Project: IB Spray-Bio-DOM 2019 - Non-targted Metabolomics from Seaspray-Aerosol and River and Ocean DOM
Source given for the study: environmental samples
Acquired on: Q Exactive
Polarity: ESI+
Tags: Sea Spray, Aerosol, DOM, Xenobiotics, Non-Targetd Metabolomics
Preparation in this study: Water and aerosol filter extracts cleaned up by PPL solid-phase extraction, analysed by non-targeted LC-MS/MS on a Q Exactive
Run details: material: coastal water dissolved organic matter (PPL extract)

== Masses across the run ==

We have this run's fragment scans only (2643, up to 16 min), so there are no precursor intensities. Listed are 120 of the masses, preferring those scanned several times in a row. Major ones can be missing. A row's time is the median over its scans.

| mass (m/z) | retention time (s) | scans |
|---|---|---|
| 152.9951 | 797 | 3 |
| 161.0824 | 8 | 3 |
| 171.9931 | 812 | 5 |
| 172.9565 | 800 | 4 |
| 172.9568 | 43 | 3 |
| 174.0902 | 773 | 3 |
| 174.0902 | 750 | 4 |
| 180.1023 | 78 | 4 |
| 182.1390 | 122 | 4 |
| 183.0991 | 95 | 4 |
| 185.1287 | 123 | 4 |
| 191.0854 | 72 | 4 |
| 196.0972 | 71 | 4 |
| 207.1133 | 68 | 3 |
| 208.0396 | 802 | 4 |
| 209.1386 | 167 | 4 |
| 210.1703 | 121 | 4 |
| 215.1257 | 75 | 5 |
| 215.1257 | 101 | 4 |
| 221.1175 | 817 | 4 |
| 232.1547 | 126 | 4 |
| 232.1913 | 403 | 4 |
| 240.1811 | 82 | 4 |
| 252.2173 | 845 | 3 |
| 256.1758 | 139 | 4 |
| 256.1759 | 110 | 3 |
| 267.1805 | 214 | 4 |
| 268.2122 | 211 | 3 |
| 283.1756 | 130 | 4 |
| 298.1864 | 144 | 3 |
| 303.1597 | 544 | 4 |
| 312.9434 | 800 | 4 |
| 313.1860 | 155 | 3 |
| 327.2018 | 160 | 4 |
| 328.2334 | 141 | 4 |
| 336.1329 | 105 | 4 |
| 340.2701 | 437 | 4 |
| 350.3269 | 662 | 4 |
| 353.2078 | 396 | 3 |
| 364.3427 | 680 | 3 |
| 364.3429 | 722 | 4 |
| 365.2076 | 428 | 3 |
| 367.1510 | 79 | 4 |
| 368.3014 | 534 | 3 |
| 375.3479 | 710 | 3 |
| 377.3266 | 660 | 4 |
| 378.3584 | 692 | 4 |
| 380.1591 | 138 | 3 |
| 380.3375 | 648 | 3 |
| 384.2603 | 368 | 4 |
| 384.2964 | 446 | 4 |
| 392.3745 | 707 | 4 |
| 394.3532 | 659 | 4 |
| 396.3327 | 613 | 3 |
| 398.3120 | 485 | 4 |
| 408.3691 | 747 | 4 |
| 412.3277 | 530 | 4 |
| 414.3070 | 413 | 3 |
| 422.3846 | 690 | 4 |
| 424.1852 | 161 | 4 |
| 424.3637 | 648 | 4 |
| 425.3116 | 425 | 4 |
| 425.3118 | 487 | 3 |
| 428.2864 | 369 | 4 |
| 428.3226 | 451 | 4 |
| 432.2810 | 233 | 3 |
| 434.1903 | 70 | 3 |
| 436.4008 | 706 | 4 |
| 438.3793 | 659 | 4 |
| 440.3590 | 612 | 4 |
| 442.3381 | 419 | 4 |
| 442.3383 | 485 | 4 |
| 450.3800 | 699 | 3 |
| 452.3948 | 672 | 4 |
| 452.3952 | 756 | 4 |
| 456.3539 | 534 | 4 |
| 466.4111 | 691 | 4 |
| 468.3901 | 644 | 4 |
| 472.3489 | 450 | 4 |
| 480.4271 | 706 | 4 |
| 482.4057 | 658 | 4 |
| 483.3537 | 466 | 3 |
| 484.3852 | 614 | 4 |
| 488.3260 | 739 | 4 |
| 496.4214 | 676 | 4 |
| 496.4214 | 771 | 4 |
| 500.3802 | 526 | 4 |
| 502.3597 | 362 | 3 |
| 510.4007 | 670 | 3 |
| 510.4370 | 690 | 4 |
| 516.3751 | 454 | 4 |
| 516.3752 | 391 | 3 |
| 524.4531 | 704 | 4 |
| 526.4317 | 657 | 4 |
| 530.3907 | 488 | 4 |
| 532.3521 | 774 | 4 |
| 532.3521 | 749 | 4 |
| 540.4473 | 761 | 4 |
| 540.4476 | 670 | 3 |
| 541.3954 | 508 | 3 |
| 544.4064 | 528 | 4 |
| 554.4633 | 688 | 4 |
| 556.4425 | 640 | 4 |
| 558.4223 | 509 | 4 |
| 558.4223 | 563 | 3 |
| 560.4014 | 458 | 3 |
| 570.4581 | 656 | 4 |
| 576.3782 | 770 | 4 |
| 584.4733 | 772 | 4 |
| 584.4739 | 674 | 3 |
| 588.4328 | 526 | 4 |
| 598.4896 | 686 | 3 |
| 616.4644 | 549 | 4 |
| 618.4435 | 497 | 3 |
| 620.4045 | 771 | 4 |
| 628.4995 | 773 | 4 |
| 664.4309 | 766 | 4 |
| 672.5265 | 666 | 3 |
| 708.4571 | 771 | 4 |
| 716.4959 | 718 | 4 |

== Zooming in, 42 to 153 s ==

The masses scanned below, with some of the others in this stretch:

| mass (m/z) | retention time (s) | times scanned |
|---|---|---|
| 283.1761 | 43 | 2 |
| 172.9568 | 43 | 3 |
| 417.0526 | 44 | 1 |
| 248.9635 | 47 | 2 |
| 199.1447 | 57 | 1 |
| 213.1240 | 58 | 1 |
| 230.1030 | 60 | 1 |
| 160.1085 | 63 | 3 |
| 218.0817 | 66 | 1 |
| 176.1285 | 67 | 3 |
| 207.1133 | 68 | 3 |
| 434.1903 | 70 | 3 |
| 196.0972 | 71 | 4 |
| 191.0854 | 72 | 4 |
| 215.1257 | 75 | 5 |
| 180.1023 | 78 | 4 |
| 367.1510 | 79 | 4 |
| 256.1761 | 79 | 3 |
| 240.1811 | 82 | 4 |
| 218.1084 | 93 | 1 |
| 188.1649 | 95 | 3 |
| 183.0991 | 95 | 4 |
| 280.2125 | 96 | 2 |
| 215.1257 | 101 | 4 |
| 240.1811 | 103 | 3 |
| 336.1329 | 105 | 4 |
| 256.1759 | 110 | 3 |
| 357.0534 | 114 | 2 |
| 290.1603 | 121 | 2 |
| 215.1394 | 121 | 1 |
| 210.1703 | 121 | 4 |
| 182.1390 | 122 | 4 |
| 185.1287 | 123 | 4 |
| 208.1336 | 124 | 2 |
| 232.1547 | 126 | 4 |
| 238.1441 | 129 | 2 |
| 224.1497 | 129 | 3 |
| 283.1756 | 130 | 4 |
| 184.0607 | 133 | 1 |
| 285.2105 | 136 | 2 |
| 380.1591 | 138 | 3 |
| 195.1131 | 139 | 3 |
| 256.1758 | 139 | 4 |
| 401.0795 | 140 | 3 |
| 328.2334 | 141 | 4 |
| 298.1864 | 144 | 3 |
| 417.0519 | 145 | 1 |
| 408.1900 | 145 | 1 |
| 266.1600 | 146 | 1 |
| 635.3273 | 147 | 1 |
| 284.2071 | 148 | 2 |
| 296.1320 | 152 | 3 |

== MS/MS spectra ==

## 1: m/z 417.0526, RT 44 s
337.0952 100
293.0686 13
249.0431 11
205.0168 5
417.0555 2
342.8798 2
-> Neutral losses: SO3 to 337.0952. Formula candidates: C16H18ClN2O7S+ 0.09. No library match.

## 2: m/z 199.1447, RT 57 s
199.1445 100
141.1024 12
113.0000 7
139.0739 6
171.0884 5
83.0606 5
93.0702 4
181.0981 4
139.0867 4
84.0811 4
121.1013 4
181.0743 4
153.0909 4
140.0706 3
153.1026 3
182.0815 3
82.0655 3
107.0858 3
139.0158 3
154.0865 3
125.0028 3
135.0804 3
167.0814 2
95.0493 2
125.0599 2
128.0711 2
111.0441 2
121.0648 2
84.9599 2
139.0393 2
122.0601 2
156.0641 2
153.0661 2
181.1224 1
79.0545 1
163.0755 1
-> Neutral losses: C2H7N to 154.0865, C2H6O to 153.1026, C3H9N to 140.0706. Low-mass fragments fit 154.0865 C8H12NO2+, 153.1026 C8H13N2O+, 141.1024 C7H13N2O+, 140.0706 C7H10NO2+, 139.0867 C7H11N2O+, 128.0711 C6H10NO2+, 125.0599 C7H9O2+, 121.1013 C9H13+, 111.0441 C6H7O2+, 107.0858 C8H11+, 95.0493 C6H7O+, 93.0702 C7H9+, 84.0811 C5H10N+, 83.0606 C4H7N2+, 82.0655 C5H8N+, 79.0545 C6H7+. Commonly read as 84.0811 (lysine or pipecolate immonium), though other structures fit. No formula scored well. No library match.

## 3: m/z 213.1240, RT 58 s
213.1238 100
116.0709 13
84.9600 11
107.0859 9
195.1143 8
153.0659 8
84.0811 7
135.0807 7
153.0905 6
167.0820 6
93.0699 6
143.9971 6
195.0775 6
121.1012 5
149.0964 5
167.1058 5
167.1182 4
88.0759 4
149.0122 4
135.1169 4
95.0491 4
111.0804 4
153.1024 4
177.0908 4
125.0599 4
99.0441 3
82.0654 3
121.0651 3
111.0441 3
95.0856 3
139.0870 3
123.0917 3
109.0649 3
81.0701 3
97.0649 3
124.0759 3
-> Ion C10H17N2O3+, likely [M+H]+ of C10H16N2O3; structure open.
Ranked candidates for C10H16N2O3 [M+H]+:
Pro-Pro, O=C(O)C1CCCN1C(=O)C1CCCN1, p=0.14
other, p=0.86
Peak assignments:
213.1238 C10H17N2O3+ precursor
167.1182 C9H15N2O+
167.0820 C8H11N2O2+
153.1024 C8H13N2O+
153.0905 C9H13O2+
153.0659 C7H9N2O2+
139.0870 C7H11N2O+
135.0807 C9H11O+
125.0599 C7H9O2+
124.0759 C7H10NO+
123.0917 C7H11N2+
121.1012 C9H13+
121.0651 C8H9O+
116.0709 C5H10NO2+
111.0804 C7H11O+
111.0441 C6H7O2+
109.0649 C7H9O+
107.0859 C8H11+
99.0441 C5H7O2+
97.0649 C6H9O+
95.0856 C7H11+
95.0491 C6H7O+
93.0699 C7H9+
88.0759 C4H10NO+
84.0811 C5H10N+
82.0654 C5H8N+
81.0701 C6H9+

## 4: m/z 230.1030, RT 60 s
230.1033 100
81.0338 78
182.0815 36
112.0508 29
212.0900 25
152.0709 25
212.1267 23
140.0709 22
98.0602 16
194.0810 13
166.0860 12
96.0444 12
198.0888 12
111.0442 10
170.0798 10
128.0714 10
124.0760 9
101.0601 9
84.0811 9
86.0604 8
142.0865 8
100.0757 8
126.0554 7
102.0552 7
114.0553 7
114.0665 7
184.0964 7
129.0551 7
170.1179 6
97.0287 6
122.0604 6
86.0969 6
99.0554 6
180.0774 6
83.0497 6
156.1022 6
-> Tentative composition C10H16NO5+.
Peak assignments:
230.1033 C10H16NO5+ precursor
194.0810 C10H12NO3+
184.0964 C9H14NO3+
182.0815 C9H12NO3+
166.0860 C9H12NO2+
156.1022 C8H14NO2+
152.0709 C8H10NO2+
142.0865 C7H12NO2+
140.0709 C7H10NO2+
129.0551 C6H9O3+
128.0714 C6H10NO2+
126.0554 C6H8NO2+
124.0760 C7H10NO+
122.0604 C7H8NO+
111.0442 C6H7O2+
102.0552 C4H8NO2+
101.0601 C5H9O2+
100.0757 C5H10NO+
98.0602 C5H8NO+
97.0287 C5H5O2+
96.0444 C5H6NO+
86.0969 C5H12N+
86.0604 C4H8NO+
84.0811 C5H10N+
83.0497 C5H7O+
81.0338 C5H5O+

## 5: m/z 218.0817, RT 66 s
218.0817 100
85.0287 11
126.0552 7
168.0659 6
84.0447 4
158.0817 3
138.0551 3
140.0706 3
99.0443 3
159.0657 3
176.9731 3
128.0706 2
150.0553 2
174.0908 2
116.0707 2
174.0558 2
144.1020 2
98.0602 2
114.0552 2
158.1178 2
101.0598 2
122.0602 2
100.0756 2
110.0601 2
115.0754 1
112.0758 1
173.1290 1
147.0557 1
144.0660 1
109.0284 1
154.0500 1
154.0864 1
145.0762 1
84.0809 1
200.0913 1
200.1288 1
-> Ion C12H12NO3+, likely [M+H]+ of C12H11NO3; structure open. A better scan would help confirm this.
Peak assignments:
218.0817 C12H12NO3+ precursor
174.0908 C11H12NO+
174.0558 C10H8NO2+
168.0659 C8H10NO3+
154.0500 C7H8NO3+
150.0553 C8H8NO2+
138.0551 C7H8NO2+
126.0552 C6H8NO2+
122.0602 C7H8NO+
114.0552 C5H8NO2+
110.0601 C6H8NO+
109.0284 C6H5O2+
99.0443 C5H7O2+
98.0602 C5H8NO+
85.0287 C4H5O2+
84.0447 C4H6NO+

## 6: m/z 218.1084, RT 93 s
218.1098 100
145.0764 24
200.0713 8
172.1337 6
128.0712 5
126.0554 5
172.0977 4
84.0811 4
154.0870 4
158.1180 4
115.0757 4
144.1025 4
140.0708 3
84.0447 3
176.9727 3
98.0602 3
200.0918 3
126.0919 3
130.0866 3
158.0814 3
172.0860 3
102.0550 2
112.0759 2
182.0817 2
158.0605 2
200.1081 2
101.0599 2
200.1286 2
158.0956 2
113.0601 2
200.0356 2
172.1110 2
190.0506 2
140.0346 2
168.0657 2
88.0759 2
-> Low-mass fragments fit 172.1337 C9H18NO2+, 158.1180 C8H16NO2+, 144.1025 C7H14NO2+. No formula scored well. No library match.

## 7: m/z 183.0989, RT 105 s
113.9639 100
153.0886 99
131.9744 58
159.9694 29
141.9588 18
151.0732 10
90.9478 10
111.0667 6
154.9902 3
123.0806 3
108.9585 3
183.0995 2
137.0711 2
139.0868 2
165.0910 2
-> Tentative composition C6H11N6O+. This spectrum alone may not be enough to confirm it. Much of the strong signal is not assigned to this ion.

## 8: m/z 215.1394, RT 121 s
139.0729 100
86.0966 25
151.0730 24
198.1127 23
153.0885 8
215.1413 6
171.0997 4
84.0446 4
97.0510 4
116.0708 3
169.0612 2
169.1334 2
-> Ion C10H19N2O3+, likely [M+H]+ of C10H18N2O3; structure open. Much of the strong signal is not assigned to this ion.

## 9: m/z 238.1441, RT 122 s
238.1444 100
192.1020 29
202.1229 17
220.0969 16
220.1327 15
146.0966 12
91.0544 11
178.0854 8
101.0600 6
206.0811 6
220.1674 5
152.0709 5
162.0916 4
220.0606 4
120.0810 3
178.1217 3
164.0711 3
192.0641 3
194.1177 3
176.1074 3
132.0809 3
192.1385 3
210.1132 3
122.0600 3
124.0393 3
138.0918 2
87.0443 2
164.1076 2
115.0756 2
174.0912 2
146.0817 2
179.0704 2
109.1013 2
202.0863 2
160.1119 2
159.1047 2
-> Ion C13H20NO3+, likely [M+H]+ of C13H19NO3; structure open.
Peak assignments:
238.1444 C13H20NO3+ precursor
220.1327 C13H18NO2+
210.1132 C11H16NO3+
202.1229 C13H16NO+
194.1177 C11H16NO2+
192.1385 C12H18NO+
192.1020 C11H14NO2+
179.0704 C10H11O3+
176.1074 C11H14NO+
174.0912 C11H12NO+
164.1076 C10H14NO+
164.0711 C9H10NO2+
162.0916 C10H12NO+
160.1119 C11H14N+
152.0709 C8H10NO2+
146.0966 C10H12N+
146.0817 C6H12NO3+
138.0918 C8H12NO+
132.0809 C9H10N+
124.0393 C6H6NO2+
122.0600 C7H8NO+
120.0810 C8H10N+
115.0756 C6H11O2+
109.1013 C8H13+
101.0600 C5H9O2+
91.0544 C7H7+
87.0443 C4H7O2+

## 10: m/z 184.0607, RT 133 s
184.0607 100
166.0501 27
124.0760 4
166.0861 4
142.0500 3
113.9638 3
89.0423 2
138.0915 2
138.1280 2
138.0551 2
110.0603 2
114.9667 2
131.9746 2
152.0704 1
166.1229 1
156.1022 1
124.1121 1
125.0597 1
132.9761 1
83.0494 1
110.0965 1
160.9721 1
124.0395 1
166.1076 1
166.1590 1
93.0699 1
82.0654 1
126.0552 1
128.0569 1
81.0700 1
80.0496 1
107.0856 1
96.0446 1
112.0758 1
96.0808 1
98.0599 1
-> Ion C8H10NO4+, likely [M+H]+ of C8H9NO4; structure open.
Peak assignments:
184.0607 C8H10NO4+ precursor
166.0501 C8H8NO3+
142.0500 C6H8NO3+
138.0551 C7H8NO2+
110.0603 C6H8NO+

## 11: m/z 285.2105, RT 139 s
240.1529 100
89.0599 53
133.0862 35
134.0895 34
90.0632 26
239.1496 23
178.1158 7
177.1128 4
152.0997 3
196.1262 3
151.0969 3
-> Composition C12H30NO6+; not identified further. What was isolated is the M+1 isotope of that ion.

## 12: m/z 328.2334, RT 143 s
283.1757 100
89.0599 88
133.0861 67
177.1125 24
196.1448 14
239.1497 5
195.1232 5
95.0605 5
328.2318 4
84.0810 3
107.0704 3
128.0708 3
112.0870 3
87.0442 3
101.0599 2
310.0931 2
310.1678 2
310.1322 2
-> [M+NH4]+ of C14H30O7; best candidate, uncertain: CCOCCOCCOCCOCCOCCOCCO.
Ranked candidates for C14H30O7 [M+NH4]+:
CCOCCOCCOCCOCCOCCOCCO, p=0.61
other, p=0.39
Peak assignments:
328.2318 C14H34NO7+ precursor
283.1757 C12H27O7+
239.1497 C10H23O6+
195.1232 C8H19O5+
177.1125 C8H17O4+
89.0599 C4H9O2+

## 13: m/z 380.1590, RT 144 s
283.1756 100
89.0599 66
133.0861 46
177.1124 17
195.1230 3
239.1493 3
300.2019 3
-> [M+NH4]+ of C12H26O10S; best candidate, uncertain: O=S(=O)(O)OCCOCCOCCOCCOCCOCCO. Likely class: Organic sulfuric acids and derivatives.
Ranked candidates for C12H26O10S [M+NH4]+:
O=S(=O)(O)OCCOCCOCCOCCOCCOCCO, p=0.63
other, p=0.37
Peak assignments:
283.1756 C12H27O7+
177.1124 C8H17O4+
89.0599 C4H9O2+

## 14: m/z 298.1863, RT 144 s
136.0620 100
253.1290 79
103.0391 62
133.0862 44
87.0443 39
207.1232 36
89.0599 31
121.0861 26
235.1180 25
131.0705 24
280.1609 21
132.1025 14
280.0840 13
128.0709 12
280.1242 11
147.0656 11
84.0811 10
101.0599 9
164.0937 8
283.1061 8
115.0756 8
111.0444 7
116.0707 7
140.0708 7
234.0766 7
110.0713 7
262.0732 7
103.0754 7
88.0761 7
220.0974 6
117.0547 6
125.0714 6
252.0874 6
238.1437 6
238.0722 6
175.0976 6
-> Ion C12H28NO7+, likely [M+NH4]+ of C12H24O7; structure open. A better scan would help confirm this.
Ranked candidates for C12H24O7 [M+NH4]+:
CCOC(=O)COCCOCCOCCOCCO, p=0.21
other, p=0.79
Peak assignments:
253.1290 C10H21O7+
235.1180 C10H19O6+
207.1232 C9H19O5+
147.0656 C6H11O4+
131.0705 C6H11O3+
121.0861 C5H13O3+
117.0547 C5H9O3+
115.0756 C6H11O2+
111.0444 C6H7O2+
103.0754 C5H11O2+
103.0391 C4H7O3+
101.0599 C5H9O2+
89.0599 C4H9O2+
87.0443 C4H7O2+

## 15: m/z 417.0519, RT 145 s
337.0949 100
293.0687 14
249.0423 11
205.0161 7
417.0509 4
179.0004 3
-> Neutral losses: SO3 to 337.0949. Formula candidates: C16H18ClN2O7S+ 0.33; C20H14N2NaO5S+ 0.09. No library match.

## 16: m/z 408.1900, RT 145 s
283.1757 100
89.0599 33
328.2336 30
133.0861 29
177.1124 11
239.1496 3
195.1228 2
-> Neutral losses: SO3 to 328.2336. Low-mass fragments fit 89.0599 C4H9O2+. Commonly read as 89.0599 (polyethylene glycol unit), though other structures fit. No formula scored well. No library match.

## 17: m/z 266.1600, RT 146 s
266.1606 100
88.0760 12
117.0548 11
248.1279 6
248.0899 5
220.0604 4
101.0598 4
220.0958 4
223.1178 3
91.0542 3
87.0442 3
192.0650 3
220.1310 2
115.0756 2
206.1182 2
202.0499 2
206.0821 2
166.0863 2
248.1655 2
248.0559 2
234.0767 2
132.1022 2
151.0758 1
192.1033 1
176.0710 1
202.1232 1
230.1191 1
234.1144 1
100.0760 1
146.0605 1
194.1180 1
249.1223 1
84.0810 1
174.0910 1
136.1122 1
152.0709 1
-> Tentative composition C11H24NO6+.
Peak assignments:
266.1606 C11H24NO6+ precursor
223.1178 C9H19O6+
194.1180 C11H16NO2+
166.0863 C9H12NO2+
152.0709 C8H10NO2+
151.0758 C9H11O2+
146.0605 C9H8NO+
136.1122 C9H14N+
132.1022 C6H14NO2+
117.0548 C5H9O3+
115.0756 C6H11O2+
101.0598 C5H9O2+
100.0760 C5H10NO+
91.0542 C7H7+
88.0760 C4H10NO+
87.0442 C4H7O2+
84.0810 C5H10N+

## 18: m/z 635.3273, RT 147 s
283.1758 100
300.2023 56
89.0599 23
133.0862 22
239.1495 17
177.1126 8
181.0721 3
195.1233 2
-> Low-mass fragments fit 89.0599 C4H9O2+. Commonly read as 89.0599 (polyethylene glycol unit), though other structures fit. No formula scored well. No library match.

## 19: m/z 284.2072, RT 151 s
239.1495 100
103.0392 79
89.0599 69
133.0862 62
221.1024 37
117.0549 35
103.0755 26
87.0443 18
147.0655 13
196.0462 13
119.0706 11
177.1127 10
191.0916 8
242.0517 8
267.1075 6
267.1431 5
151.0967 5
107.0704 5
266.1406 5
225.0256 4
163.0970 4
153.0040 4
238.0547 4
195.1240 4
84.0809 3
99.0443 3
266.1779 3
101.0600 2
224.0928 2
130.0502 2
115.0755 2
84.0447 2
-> Ion C12H30NO6+, likely [M+NH4]+ of C12H26O6; structure open.
Peak assignments:
239.1495 C10H23O6+
151.0967 C6H15O4+
147.0655 C6H11O4+
119.0706 C5H11O3+
117.0549 C5H9O3+
107.0704 C4H11O3+
103.0755 C5H11O2+
103.0392 C4H7O3+
89.0599 C4H9O2+
87.0443 C4H7O2+

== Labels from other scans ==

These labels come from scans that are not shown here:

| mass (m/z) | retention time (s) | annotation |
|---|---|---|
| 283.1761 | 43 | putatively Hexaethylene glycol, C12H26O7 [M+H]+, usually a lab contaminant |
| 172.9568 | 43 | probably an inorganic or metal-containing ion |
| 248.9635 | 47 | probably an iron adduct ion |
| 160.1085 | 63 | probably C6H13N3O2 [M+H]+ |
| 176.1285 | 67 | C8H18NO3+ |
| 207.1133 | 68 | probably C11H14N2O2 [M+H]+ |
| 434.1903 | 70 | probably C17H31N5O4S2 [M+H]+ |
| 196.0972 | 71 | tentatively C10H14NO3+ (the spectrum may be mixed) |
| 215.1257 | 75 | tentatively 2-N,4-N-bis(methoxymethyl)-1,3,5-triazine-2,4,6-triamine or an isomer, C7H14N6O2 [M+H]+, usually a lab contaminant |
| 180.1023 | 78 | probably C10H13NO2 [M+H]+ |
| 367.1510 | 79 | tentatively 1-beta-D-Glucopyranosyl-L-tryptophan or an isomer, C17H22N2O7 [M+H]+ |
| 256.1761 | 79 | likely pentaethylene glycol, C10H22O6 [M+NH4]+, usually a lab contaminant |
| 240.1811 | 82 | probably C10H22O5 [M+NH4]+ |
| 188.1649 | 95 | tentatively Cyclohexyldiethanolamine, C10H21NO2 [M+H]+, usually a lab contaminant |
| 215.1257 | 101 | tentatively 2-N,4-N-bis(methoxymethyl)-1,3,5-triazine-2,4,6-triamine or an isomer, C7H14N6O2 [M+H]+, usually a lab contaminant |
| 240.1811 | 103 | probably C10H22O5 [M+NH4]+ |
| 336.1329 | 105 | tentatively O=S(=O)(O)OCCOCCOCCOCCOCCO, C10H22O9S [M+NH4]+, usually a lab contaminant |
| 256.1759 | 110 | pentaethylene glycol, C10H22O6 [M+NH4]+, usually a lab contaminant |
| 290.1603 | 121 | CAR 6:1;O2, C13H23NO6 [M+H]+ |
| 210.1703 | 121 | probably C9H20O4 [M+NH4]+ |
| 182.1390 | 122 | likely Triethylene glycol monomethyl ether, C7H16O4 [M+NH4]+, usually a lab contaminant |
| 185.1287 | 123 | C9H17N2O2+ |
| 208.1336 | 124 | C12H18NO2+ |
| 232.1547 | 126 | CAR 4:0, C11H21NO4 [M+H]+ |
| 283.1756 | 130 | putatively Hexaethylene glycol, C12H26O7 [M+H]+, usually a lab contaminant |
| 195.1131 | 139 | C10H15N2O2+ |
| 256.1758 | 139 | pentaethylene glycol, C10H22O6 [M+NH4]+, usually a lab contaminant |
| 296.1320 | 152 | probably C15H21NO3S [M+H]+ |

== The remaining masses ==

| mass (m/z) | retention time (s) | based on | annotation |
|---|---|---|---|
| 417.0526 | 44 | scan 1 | no label |
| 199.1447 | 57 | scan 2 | no label |
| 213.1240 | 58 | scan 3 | probably C10H16N2O3 [M+H]+ |
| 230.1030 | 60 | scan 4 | tentatively C10H16NO5+ |
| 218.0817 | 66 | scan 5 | probably C12H11NO3 [M+H]+ |
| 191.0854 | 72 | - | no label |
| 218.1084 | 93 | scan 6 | no label |
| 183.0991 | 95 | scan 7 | tentatively C6H11N6O+ (the spectrum may be mixed) |
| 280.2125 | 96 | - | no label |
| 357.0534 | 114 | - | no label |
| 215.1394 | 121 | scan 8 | probably C10H18N2O3 [M+H]+ (the spectrum may be mixed) |
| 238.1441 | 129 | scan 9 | probably C13H19NO3 [M+H]+ |
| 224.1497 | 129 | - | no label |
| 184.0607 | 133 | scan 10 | probably C8H9NO4 [M+H]+ |
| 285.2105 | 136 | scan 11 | perhaps an isotope peak of C12H30NO6+ |
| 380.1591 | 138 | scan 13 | tentatively O=S(=O)(O)OCCOCCOCCOCCOCCOCCO, C12H26O10S [M+NH4]+, usually a lab contaminant |
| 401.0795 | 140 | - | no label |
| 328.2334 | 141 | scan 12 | tentatively CCOCCOCCOCCOCCOCCOCCO, C14H30O7 [M+NH4]+, usually a lab contaminant |
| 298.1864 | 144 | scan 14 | probably C12H24O7 [M+NH4]+ |
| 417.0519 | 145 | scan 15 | no label |
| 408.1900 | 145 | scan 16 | no label |
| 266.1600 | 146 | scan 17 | tentatively C11H24NO6+ |
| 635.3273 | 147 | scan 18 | no label |
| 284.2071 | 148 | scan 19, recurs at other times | probably C12H26O6 [M+NH4]+ (perhaps background, or a peak's tail) |